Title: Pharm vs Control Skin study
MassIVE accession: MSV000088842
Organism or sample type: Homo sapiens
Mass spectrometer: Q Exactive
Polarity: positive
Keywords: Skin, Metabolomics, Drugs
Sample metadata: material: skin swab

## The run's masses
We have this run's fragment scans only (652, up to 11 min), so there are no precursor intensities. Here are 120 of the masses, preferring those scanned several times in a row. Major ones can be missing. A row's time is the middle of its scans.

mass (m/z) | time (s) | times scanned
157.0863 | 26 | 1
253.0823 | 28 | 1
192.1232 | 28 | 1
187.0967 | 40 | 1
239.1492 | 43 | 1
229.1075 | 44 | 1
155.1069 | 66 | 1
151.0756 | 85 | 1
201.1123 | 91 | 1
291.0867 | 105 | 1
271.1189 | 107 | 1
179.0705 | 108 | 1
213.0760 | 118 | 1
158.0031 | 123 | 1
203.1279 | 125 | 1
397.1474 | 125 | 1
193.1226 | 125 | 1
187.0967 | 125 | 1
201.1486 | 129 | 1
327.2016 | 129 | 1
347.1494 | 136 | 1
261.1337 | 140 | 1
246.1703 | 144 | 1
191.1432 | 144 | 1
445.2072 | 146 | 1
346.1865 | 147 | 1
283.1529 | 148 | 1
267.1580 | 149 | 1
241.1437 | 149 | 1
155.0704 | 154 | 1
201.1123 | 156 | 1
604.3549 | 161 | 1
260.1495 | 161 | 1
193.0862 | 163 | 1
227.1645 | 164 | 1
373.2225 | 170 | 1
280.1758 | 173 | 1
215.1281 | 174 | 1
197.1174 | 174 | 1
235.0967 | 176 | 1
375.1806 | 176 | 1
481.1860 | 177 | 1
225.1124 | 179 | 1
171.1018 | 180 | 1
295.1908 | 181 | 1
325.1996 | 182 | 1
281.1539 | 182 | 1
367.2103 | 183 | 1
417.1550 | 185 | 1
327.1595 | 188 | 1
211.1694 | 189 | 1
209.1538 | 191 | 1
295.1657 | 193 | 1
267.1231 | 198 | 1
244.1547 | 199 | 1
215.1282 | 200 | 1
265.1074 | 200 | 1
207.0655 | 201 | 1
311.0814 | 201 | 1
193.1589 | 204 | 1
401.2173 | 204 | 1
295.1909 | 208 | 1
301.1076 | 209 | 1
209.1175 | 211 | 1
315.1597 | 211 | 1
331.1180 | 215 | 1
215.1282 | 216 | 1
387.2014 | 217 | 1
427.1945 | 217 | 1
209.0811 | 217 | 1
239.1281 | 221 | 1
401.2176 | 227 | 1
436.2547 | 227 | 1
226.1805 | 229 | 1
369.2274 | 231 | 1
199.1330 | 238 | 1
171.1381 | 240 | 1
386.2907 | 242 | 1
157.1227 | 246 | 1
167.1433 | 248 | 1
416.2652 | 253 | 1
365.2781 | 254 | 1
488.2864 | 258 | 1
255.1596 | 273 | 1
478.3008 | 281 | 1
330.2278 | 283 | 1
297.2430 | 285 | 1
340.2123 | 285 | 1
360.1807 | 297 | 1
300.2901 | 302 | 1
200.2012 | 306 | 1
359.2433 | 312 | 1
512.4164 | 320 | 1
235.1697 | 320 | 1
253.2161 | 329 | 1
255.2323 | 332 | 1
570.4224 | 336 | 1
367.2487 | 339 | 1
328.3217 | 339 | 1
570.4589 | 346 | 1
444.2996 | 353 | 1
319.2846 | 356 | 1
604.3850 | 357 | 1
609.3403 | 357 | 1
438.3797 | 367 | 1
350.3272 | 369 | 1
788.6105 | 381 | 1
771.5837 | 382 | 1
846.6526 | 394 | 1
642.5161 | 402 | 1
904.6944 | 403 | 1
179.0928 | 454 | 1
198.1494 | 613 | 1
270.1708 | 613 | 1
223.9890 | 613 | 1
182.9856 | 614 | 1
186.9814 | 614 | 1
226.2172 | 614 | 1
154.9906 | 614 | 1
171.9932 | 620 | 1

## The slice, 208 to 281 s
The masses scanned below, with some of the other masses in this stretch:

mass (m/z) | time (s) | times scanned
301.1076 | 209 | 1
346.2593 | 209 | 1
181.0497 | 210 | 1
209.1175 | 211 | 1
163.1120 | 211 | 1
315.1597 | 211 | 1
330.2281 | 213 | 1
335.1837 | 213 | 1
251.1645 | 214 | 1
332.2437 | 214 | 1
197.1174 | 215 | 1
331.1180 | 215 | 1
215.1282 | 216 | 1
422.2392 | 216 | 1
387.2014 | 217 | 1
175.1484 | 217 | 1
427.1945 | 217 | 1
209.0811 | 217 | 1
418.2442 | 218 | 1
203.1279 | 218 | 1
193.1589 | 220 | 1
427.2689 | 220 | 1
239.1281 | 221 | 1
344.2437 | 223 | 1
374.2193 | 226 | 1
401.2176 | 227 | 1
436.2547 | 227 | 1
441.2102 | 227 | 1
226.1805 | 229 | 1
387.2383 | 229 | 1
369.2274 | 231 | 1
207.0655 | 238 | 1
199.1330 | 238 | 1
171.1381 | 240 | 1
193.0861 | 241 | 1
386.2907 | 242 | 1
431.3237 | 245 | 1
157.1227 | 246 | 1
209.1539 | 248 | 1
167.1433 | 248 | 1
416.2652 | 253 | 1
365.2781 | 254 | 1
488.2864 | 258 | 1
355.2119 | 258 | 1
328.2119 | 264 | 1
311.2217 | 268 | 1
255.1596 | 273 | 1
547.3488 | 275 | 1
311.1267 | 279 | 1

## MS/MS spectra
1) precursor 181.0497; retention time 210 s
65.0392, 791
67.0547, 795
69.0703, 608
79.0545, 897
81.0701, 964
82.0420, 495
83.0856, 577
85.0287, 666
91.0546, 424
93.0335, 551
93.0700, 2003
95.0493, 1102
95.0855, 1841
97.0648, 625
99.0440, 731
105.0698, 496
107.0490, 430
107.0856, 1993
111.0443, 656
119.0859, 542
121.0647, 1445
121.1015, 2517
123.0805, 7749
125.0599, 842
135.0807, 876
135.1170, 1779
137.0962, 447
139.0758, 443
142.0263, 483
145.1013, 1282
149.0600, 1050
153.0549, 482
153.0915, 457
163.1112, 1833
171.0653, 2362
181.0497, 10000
The ion is C9H9O4+. Much of the strong signal is not assigned to this ion.

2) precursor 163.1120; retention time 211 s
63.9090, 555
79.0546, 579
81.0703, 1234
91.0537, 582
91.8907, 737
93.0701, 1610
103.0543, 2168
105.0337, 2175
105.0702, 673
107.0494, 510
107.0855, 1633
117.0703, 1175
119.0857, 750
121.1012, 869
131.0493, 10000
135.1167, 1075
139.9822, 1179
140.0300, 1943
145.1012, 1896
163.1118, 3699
The ion is C11H15O+.

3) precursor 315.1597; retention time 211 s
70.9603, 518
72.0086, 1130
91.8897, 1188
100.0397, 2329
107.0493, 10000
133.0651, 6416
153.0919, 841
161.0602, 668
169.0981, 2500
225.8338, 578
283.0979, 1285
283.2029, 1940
[M+H]+ of C19H22O4; a weak lead is Platyphyllonol, O=C(CCc1ccc(O)cc1)CC(O)CCc1ccc(O)cc1 or something close to it. This scan alone may not settle the call.
Assigned peaks: 107.0493: C7H7O+ | 133.0651: C9H9O+ | 153.0919: C9H13O2+ | 161.0602: C10H9O2+
Possible structures for C19H22O4 [M+H]+ (probability): Platyphyllonol, O=C(CCc1ccc(O)cc1)CC(O)CCc1ccc(O)cc1 30% | not listed 70%

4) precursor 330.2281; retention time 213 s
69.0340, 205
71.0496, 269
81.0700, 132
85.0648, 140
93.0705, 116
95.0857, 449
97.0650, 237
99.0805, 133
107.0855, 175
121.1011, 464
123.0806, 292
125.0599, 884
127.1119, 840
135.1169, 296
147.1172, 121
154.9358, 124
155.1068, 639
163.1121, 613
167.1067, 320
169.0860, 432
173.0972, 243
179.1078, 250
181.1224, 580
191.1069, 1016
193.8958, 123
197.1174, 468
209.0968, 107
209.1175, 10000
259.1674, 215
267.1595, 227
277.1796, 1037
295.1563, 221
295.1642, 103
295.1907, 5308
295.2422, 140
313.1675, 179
Ion C17H32NO5+, likely [M+NH4]+ of C17H28O5; structure open. Much of the strong signal is not assigned to this ion.

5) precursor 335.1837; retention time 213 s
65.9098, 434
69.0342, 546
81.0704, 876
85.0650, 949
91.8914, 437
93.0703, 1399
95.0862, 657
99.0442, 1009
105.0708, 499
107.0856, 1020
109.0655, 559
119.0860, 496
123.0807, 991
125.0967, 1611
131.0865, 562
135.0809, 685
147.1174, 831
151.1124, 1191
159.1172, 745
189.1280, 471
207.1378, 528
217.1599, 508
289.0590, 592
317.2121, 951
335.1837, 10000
Comes out with scan 4, and the two masses fit one molecule, C17H28O5, as [M+NH4]+ there and [M+Na]+ here. So this ion is probably C17H28NaO5+.
Assigned peaks: 69.0342: C4H5O+ | 81.0704: C6H9+ | 85.0650: C5H9O+ | 93.0703: C7H9+ | 95.0862: C7H11+ | 99.0442: C5H7O2+ | 105.0708: C8H9+ | 107.0856: C8H11+ | 109.0655: C7H9O+ | 119.0860: C9H11+ | 123.0807: C8H11O+ | 125.0967: C8H13O+ | 131.0865: C10H11+ | 135.0809: C9H11O+ | 147.1174: C11H15+ | 151.1124: C10H15O+ | 159.1172: C12H15+ | 189.1280: C13H17O+ | 207.1378: C13H19O2+ | 217.1599: C15H21O+ | 335.1837: precursor

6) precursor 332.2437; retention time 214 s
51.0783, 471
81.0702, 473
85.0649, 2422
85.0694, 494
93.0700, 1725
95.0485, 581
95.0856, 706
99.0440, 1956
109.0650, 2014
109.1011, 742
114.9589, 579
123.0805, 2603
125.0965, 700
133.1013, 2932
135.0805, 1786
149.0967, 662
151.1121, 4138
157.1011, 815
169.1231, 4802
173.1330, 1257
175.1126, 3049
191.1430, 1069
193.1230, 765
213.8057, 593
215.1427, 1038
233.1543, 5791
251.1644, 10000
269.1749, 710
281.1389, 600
Ion C17H34NO5+, likely [M+NH4]+ of C17H30O5; structure open.
Assigned peaks: 81.0702: C6H9+ | 85.0649: C5H9O+ | 93.0700: C7H9+ | 95.0485: C6H7O+ | 95.0856: C7H11+ | 99.0440: C5H7O2+ | 109.0650: C7H9O+ | 109.1011: C8H13+ | 123.0805: C8H11O+ | 125.0965: C8H13O+ | 133.1013: C10H13+ | 135.0805: C9H11O+ | 149.0967: C10H13O+ | 151.1121: C10H15O+ | 157.1011: C12H13+ | 169.1231: C10H17O2+ | 173.1330: C13H17+ | 175.1126: C12H15O+ | 215.1427: C15H19O+ | 233.1543: C15H21O2+ | 251.1644: C15H23O3+ | 269.1749: C15H25O4+

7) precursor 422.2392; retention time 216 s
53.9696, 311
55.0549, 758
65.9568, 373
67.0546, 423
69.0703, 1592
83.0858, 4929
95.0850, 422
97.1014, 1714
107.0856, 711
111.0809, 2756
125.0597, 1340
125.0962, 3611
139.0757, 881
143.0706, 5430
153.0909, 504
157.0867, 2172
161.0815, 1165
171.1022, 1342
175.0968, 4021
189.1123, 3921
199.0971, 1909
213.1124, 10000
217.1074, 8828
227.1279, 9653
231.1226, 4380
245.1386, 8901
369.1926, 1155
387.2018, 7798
Best ion formula, uncertain: C19H36NO9+.
Assigned peaks: 55.0549: C4H7+ | 67.0546: C5H7+ | 69.0703: C5H9+ | 83.0858: C6H11+ | 95.0850: C7H11+ | 97.1014: C7H13+ | 107.0856: C8H11+ | 111.0809: C7H11O+ | 125.0597: C7H9O2+ | 125.0962: C8H13O+ | 139.0757: C8H11O2+ | 143.0706: C7H11O3+ | 153.0909: C9H13O2+ | 157.0867: C8H13O3+ | 161.0815: C7H13O4+ | 171.1022: C9H15O3+ | 175.0968: C8H15O4+ | 189.1123: C9H17O4+ | 199.0971: C10H15O4+ | 213.1124: C11H17O4+ | 217.1074: C10H17O5+ | 227.1279: C12H19O4+ | 231.1226: C11H19O5+ | 245.1386: C12H21O5+ | 387.2018: C19H31O8+ (H2O + NH3 lost)

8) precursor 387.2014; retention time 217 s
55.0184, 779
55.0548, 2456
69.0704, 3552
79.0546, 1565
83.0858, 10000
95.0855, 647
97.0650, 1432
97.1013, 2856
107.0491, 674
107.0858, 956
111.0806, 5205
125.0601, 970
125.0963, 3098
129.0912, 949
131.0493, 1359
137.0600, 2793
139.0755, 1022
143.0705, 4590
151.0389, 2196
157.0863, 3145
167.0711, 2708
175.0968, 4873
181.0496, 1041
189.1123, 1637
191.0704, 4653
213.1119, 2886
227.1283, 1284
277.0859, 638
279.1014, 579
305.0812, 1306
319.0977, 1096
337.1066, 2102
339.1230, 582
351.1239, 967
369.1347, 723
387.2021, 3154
Best ion formula, uncertain: C19H31O8+.
Assigned peaks: 55.0184: C3H3O+ | 55.0548: C4H7+ | 69.0704: C5H9+ | 79.0546: C6H7+ | 83.0858: C6H11+ | 95.0855: C7H11+ | 97.0650: C6H9O+ | 97.1013: C7H13+ | 107.0491: C7H7O+ | 107.0858: C8H11+ | 111.0806: C7H11O+ | 125.0601: C7H9O2+ | 125.0963: C8H13O+ | 129.0912: C7H13O2+ | 131.0493: C9H7O+ | 137.0600: C8H9O2+ | 139.0755: C8H11O2+ | 143.0705: C7H11O3+ | 151.0389: C8H7O3+ | 157.0863: C8H13O3+ | 167.0711: C9H11O3+ | 175.0968: C8H15O4+ | 181.0496: C9H9O4+ | 189.1123: C9H17O4+ | 191.0704: C11H11O3+ | 213.1119: C11H17O4+ | 227.1283: C12H19O4+ | 387.2021: precursor

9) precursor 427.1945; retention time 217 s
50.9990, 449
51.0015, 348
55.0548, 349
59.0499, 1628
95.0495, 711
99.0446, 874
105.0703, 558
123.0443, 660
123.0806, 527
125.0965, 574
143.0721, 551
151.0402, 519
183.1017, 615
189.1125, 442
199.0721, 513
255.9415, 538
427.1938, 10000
Best ion formula, uncertain: C19H32NaO9+.
Assigned peaks: 55.0548: C4H7+ | 59.0499: C3H7O+ | 95.0495: C6H7O+ | 99.0446: C5H7O2+ | 105.0703: C8H9+ | 123.0443: C7H7O2+ | 123.0806: C8H11O+ | 125.0965: C8H13O+ | 183.1017: C10H15O3+ | 189.1125: C9H17O4+ | 427.1938: precursor

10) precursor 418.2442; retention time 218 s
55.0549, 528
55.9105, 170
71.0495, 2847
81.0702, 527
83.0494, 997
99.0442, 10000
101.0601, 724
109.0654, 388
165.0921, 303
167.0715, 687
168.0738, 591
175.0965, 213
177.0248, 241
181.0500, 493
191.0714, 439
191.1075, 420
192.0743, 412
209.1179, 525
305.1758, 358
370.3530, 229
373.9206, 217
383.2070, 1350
Ion C20H36NO8+, likely [M+NH4]+ of C20H32O8; structure open.
Assigned peaks: 55.0549: C4H7+ | 71.0495: C4H7O+ | 81.0702: C6H9+ | 83.0494: C5H7O+ | 99.0442: C5H7O2+ | 101.0601: C5H9O2+ | 181.0500: C9H9O4+ | 191.0714: C11H11O3+ | 191.1075: C12H15O2+ | 209.1179: C12H17O3+ | 383.2070: C20H31O7+ (H2O + NH3 lost)

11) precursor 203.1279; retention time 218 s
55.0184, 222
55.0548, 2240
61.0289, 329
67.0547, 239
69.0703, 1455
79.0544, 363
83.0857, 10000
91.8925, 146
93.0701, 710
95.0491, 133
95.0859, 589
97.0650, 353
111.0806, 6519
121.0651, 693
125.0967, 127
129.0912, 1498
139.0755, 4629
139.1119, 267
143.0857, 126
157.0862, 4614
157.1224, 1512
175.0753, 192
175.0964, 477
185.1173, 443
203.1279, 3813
Tentatively 8-ethoxy-8-oxooctanoic acid, CCOC(=O)CCCCCCC(=O)O (C10H18O4, [M+H]+). Likely class: Fatty Acyls.
Assigned peaks: 55.0548: C4H7+ | 69.0703: C5H9+ | 83.0857: C6H11+ | 93.0701: C7H9+ | 95.0859: C7H11+ | 111.0806: C7H11O+ (C3H8O3 lost) | 121.0651: C8H9O+ | 129.0912: C7H13O2+ (C3H6O2 lost) | 139.0755: C8H11O2+ | 157.0862: C8H13O3+ (C2H6O lost) | 157.1224: C9H17O2+ (CH2O2 lost) | 175.0964: C8H15O4+ (C2H4 lost) | 185.1173: C10H17O3+ (H2O lost) | 203.1279: precursor
Possible structures for C10H18O4 [M+H]+ (probability): 8-ethoxy-8-oxooctanoic acid, CCOC(=O)CCCCCCC(=O)O 69% | Sebacic acid, O=C(O)CCCCCCCCC(=O)O 4% | not listed 27%

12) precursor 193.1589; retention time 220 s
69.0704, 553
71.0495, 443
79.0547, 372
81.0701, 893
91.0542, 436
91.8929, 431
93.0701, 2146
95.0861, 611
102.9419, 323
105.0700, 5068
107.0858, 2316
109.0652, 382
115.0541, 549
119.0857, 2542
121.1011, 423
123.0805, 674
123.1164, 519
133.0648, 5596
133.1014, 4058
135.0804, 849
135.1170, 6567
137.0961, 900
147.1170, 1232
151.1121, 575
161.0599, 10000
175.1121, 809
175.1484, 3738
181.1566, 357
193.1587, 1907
The ion is C13H21O+.
Assigned peaks: 69.0704: C5H9+ | 71.0495: C4H7O+ | 81.0701: C6H9+ | 91.0542: C7H7+ | 93.0701: C7H9+ | 95.0861: C7H11+ (C6H10O lost) | 105.0700: C8H9+ (C5H12O lost) | 107.0858: C8H11+ (C5H10O lost) | 119.0857: C9H11+ (C4H10O lost) | 121.1011: C9H13+ (C4H8O lost) | 123.0805: C8H11O+ (C5H10 lost) | 123.1164: C9H15+ (C4H6O lost) | 133.1014: C10H13+ (C3H8O lost) | 135.0804: C9H11O+ (C4H10 lost) | 135.1170: C10H15+ (C3H6O lost) | 137.0961: C9H13O+ (C4H8 lost) | 147.1170: C11H15+ (C2H6O lost) | 151.1121: C10H15O+ (C3H6 lost) | 175.1484: C13H19+ (H2O lost) | 193.1587: precursor

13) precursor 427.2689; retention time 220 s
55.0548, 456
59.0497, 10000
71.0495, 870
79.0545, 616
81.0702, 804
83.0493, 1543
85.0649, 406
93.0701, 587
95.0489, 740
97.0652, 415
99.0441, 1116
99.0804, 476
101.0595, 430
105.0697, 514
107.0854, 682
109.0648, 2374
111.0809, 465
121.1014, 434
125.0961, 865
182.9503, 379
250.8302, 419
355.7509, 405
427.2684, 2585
Formula candidates: C23H39O7+ 0.55. If C23H39O7+: peaks explained: 125.0961 C8H13O+, 121.1014 C9H13+, 111.0809 C7H11O+, 109.0648 C7H9O+, 107.0854 C8H11+, 105.0697 C8H9+, 101.0595 C5H9O2+, 99.0804 C6H11O+, 99.0441 C5H7O2+, 97.0652 C6H9O+, 95.0489 C6H7O+, 93.0701 C7H9+, 85.0649 C5H9O+, 83.0493 C5H7O+, 81.0702 C6H9+, 79.0545 C6H7+, 71.0495 C4H7O+, 59.0497 C3H7O+, 55.0548 C4H7+.

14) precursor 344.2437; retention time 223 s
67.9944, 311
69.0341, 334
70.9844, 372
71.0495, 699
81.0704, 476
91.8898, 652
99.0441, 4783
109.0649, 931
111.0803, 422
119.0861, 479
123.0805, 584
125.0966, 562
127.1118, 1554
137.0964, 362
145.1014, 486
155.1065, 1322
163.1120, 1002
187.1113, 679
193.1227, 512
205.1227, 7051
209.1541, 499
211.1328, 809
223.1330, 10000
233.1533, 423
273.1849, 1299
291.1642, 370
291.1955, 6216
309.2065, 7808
Ion C18H34NO5+, likely [M+NH4]+ of C18H30O5; structure open.
Assigned peaks: 71.0495: C4H7O+ | 81.0704: C6H9+ | 99.0441: C5H7O2+ | 109.0649: C7H9O+ | 111.0803: C7H11O+ | 119.0861: C9H11+ | 123.0805: C8H11O+ | 125.0966: C8H13O+ | 127.1118: C8H15O+ | 145.1014: C11H13+ | 155.1065: C9H15O2+ | 163.1120: C11H15O+ | 187.1113: C13H15O+ | 209.1541: C13H21O2+ | 211.1328: C12H19O3+ | 233.1533: C15H21O2+ | 273.1849: C18H25O2+ | 291.1955: C18H27O3+ (2 H2O + NH3 lost) | 309.2065: C18H29O4+ (H2O + NH3 lost)

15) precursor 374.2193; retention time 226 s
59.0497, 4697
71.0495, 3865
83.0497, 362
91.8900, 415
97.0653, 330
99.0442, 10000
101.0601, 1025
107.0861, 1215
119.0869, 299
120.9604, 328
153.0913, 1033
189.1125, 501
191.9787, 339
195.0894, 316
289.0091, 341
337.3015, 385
Best ion formula, uncertain: C18H32NO7+. This scan alone may not settle the call.
Assigned peaks: 59.0497: C3H7O+ | 71.0495: C4H7O+ | 99.0442: C5H7O2+ | 101.0601: C5H9O2+ | 107.0861: C8H11+ | 153.0913: C9H13O2+ | 189.1125: C9H17O4+

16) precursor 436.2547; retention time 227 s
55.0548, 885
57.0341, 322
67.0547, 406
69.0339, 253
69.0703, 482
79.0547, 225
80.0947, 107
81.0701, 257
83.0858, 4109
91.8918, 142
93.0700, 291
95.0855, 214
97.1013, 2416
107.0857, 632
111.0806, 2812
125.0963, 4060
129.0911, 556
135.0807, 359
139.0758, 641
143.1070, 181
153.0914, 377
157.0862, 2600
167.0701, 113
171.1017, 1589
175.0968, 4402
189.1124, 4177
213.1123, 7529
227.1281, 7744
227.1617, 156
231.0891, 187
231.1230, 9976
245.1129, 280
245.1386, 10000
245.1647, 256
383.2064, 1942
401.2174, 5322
Best ion formula, uncertain: C20H38NO9+.
Assigned peaks: 55.0548: C4H7+ | 67.0547: C5H7+ | 69.0703: C5H9+ | 83.0858: C6H11+ | 97.1013: C7H13+ | 107.0857: C8H11+ | 111.0806: C7H11O+ | 125.0963: C8H13O+ | 129.0911: C7H13O2+ | 139.0758: C8H11O2+ | 157.0862: C8H13O3+ | 171.1017: C9H15O3+ | 175.0968: C8H15O4+ | 189.1124: C9H17O4+ | 213.1123: C11H17O4+ | 227.1281: C12H19O4+ | 231.1230: C11H19O5+ | 245.1386: C12H21O5+ | 383.2064: C20H31O7+ (2 H2O + NH3 lost) | 401.2174: C20H33O8+ (H2O + NH3 lost)

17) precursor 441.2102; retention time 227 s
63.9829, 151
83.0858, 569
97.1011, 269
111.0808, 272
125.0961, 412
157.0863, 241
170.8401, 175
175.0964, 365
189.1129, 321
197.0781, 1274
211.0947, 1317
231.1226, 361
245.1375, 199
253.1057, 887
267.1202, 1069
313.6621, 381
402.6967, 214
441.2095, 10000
Best ion formula, uncertain: C20H34NaO9+.
Assigned peaks: 83.0858: C6H11+ | 97.1011: C7H13+ | 111.0808: C7H11O+ | 125.0961: C8H13O+ | 157.0863: C8H13O3+ | 175.0964: C8H15O4+ | 189.1129: C9H17O4+ | 197.0781: C8H14NaO4+ | 211.0947: C9H16NaO4+ | 231.1226: C11H19O5+ | 253.1057: C11H18NaO5+ | 267.1202: C12H20NaO5+ | 441.2095: precursor

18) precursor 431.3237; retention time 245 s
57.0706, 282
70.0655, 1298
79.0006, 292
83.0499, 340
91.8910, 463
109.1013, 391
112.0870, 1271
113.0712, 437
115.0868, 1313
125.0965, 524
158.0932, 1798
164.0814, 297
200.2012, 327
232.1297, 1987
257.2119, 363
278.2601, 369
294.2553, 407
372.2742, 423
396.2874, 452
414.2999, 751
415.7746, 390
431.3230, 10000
Best ion formula, uncertain: C21H43N4O5+.
Assigned peaks: 57.0706: C4H9+ | 70.0655: C4H8N+ | 83.0499: C5H7O+ | 109.1013: C8H13+ | 112.0870: C5H10N3+ | 113.0712: C5H9N2O+ | 115.0868: C5H11N2O+ | 125.0965: C8H13O+ | 158.0932: C6H12N3O2+ | 164.0814: C8H10N3O+ | 200.2012: C12H26NO+ | 232.1297: C9H18N3O4+ | 257.2119: C15H29O3+ | 278.2601: C17H32N3+ | 372.2742: C20H38NO5+ (CH5N3 lost) | 396.2874: C21H38N3O4+ (H2O + NH3 lost) | 431.3230: precursor

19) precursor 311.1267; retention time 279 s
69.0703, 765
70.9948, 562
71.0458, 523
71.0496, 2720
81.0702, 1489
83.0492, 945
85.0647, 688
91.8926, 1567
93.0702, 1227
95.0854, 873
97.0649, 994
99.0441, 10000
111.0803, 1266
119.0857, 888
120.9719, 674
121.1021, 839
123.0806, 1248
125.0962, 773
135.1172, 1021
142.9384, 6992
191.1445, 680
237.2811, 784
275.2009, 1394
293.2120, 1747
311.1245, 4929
Low-mass fragments fit 135.1172 C10H15+, 125.0962 C8H13O+, 123.0806 C8H11O+, 119.0857 C9H11+, 111.0803 C7H11O+, 99.0441 C5H7O2+, 97.0649 C6H9O+, 95.0854 C7H11+, 93.0702 C7H9+, 85.0647 C5H9O+, 83.0492 C5H7O+, 81.0702 C6H9+, 71.0496 C4H7O+, 69.0703 C5H9+.

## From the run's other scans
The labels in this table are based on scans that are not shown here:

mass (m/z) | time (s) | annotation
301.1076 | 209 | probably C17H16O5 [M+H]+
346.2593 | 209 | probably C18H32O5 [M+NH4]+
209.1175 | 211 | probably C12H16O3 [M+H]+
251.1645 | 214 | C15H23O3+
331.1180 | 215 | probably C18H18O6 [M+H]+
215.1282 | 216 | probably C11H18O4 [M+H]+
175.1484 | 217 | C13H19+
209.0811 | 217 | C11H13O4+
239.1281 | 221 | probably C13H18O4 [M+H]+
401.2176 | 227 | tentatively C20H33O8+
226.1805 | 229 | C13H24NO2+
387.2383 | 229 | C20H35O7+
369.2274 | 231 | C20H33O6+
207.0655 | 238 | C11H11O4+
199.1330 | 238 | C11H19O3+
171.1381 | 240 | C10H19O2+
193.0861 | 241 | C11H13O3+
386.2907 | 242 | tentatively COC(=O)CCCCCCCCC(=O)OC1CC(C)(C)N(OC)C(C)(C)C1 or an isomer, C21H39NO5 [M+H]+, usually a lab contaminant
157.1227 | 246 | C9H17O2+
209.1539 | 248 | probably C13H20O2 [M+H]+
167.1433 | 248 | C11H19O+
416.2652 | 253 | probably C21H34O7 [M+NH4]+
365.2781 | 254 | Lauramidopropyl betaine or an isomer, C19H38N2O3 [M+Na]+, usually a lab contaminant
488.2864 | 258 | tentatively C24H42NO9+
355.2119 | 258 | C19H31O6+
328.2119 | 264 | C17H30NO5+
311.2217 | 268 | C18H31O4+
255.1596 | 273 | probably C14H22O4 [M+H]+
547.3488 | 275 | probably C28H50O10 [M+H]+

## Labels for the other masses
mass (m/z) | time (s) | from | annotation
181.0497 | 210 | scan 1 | probably C9H9O4+ (the spectrum may be mixed)
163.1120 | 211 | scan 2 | probably C11H15O+
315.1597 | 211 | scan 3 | tentatively Platyphyllonol or an isomer, C19H22O4 [M+H]+
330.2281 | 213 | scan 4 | probably C17H28O5 [M+NH4]+ (the spectrum may be mixed)
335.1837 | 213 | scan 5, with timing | probably [M+Na]+ of the molecule that gives 330.2281 (C17H28O5)
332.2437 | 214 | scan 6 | probably C17H30O5 [M+NH4]+
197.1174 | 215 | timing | probably [M+H-H2O]+ of the molecule that gives 215.1282 (C11H18O4)
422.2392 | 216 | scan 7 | tentatively C19H36NO9+
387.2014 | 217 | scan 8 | tentatively C19H31O8+
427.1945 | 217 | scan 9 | tentatively C19H32NaO9+
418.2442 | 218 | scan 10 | probably C20H32O8 [M+NH4]+
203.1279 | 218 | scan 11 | tentatively 8-ethoxy-8-oxooctanoic acid, C10H18O4 [M+H]+
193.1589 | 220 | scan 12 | C13H21O+
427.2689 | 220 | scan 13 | unknown
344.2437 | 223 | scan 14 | probably C18H30O5 [M+NH4]+
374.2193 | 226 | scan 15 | tentatively C18H32NO7+
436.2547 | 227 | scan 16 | tentatively C20H38NO9+
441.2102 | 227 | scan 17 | tentatively C20H34NaO9+
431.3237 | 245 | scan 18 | tentatively C21H43N4O5+
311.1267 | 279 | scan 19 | unknown

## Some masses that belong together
- At 213 s, 2 masses probably come from one molecule, C17H28O5: 330.2281 [M+NH4]+ and 335.1837 [M+Na]+.
- At 216 s, 2 masses probably come from one molecule, C11H18O4: 215.1282 [M+H]+ and 197.1174 [M+H-H2O]+.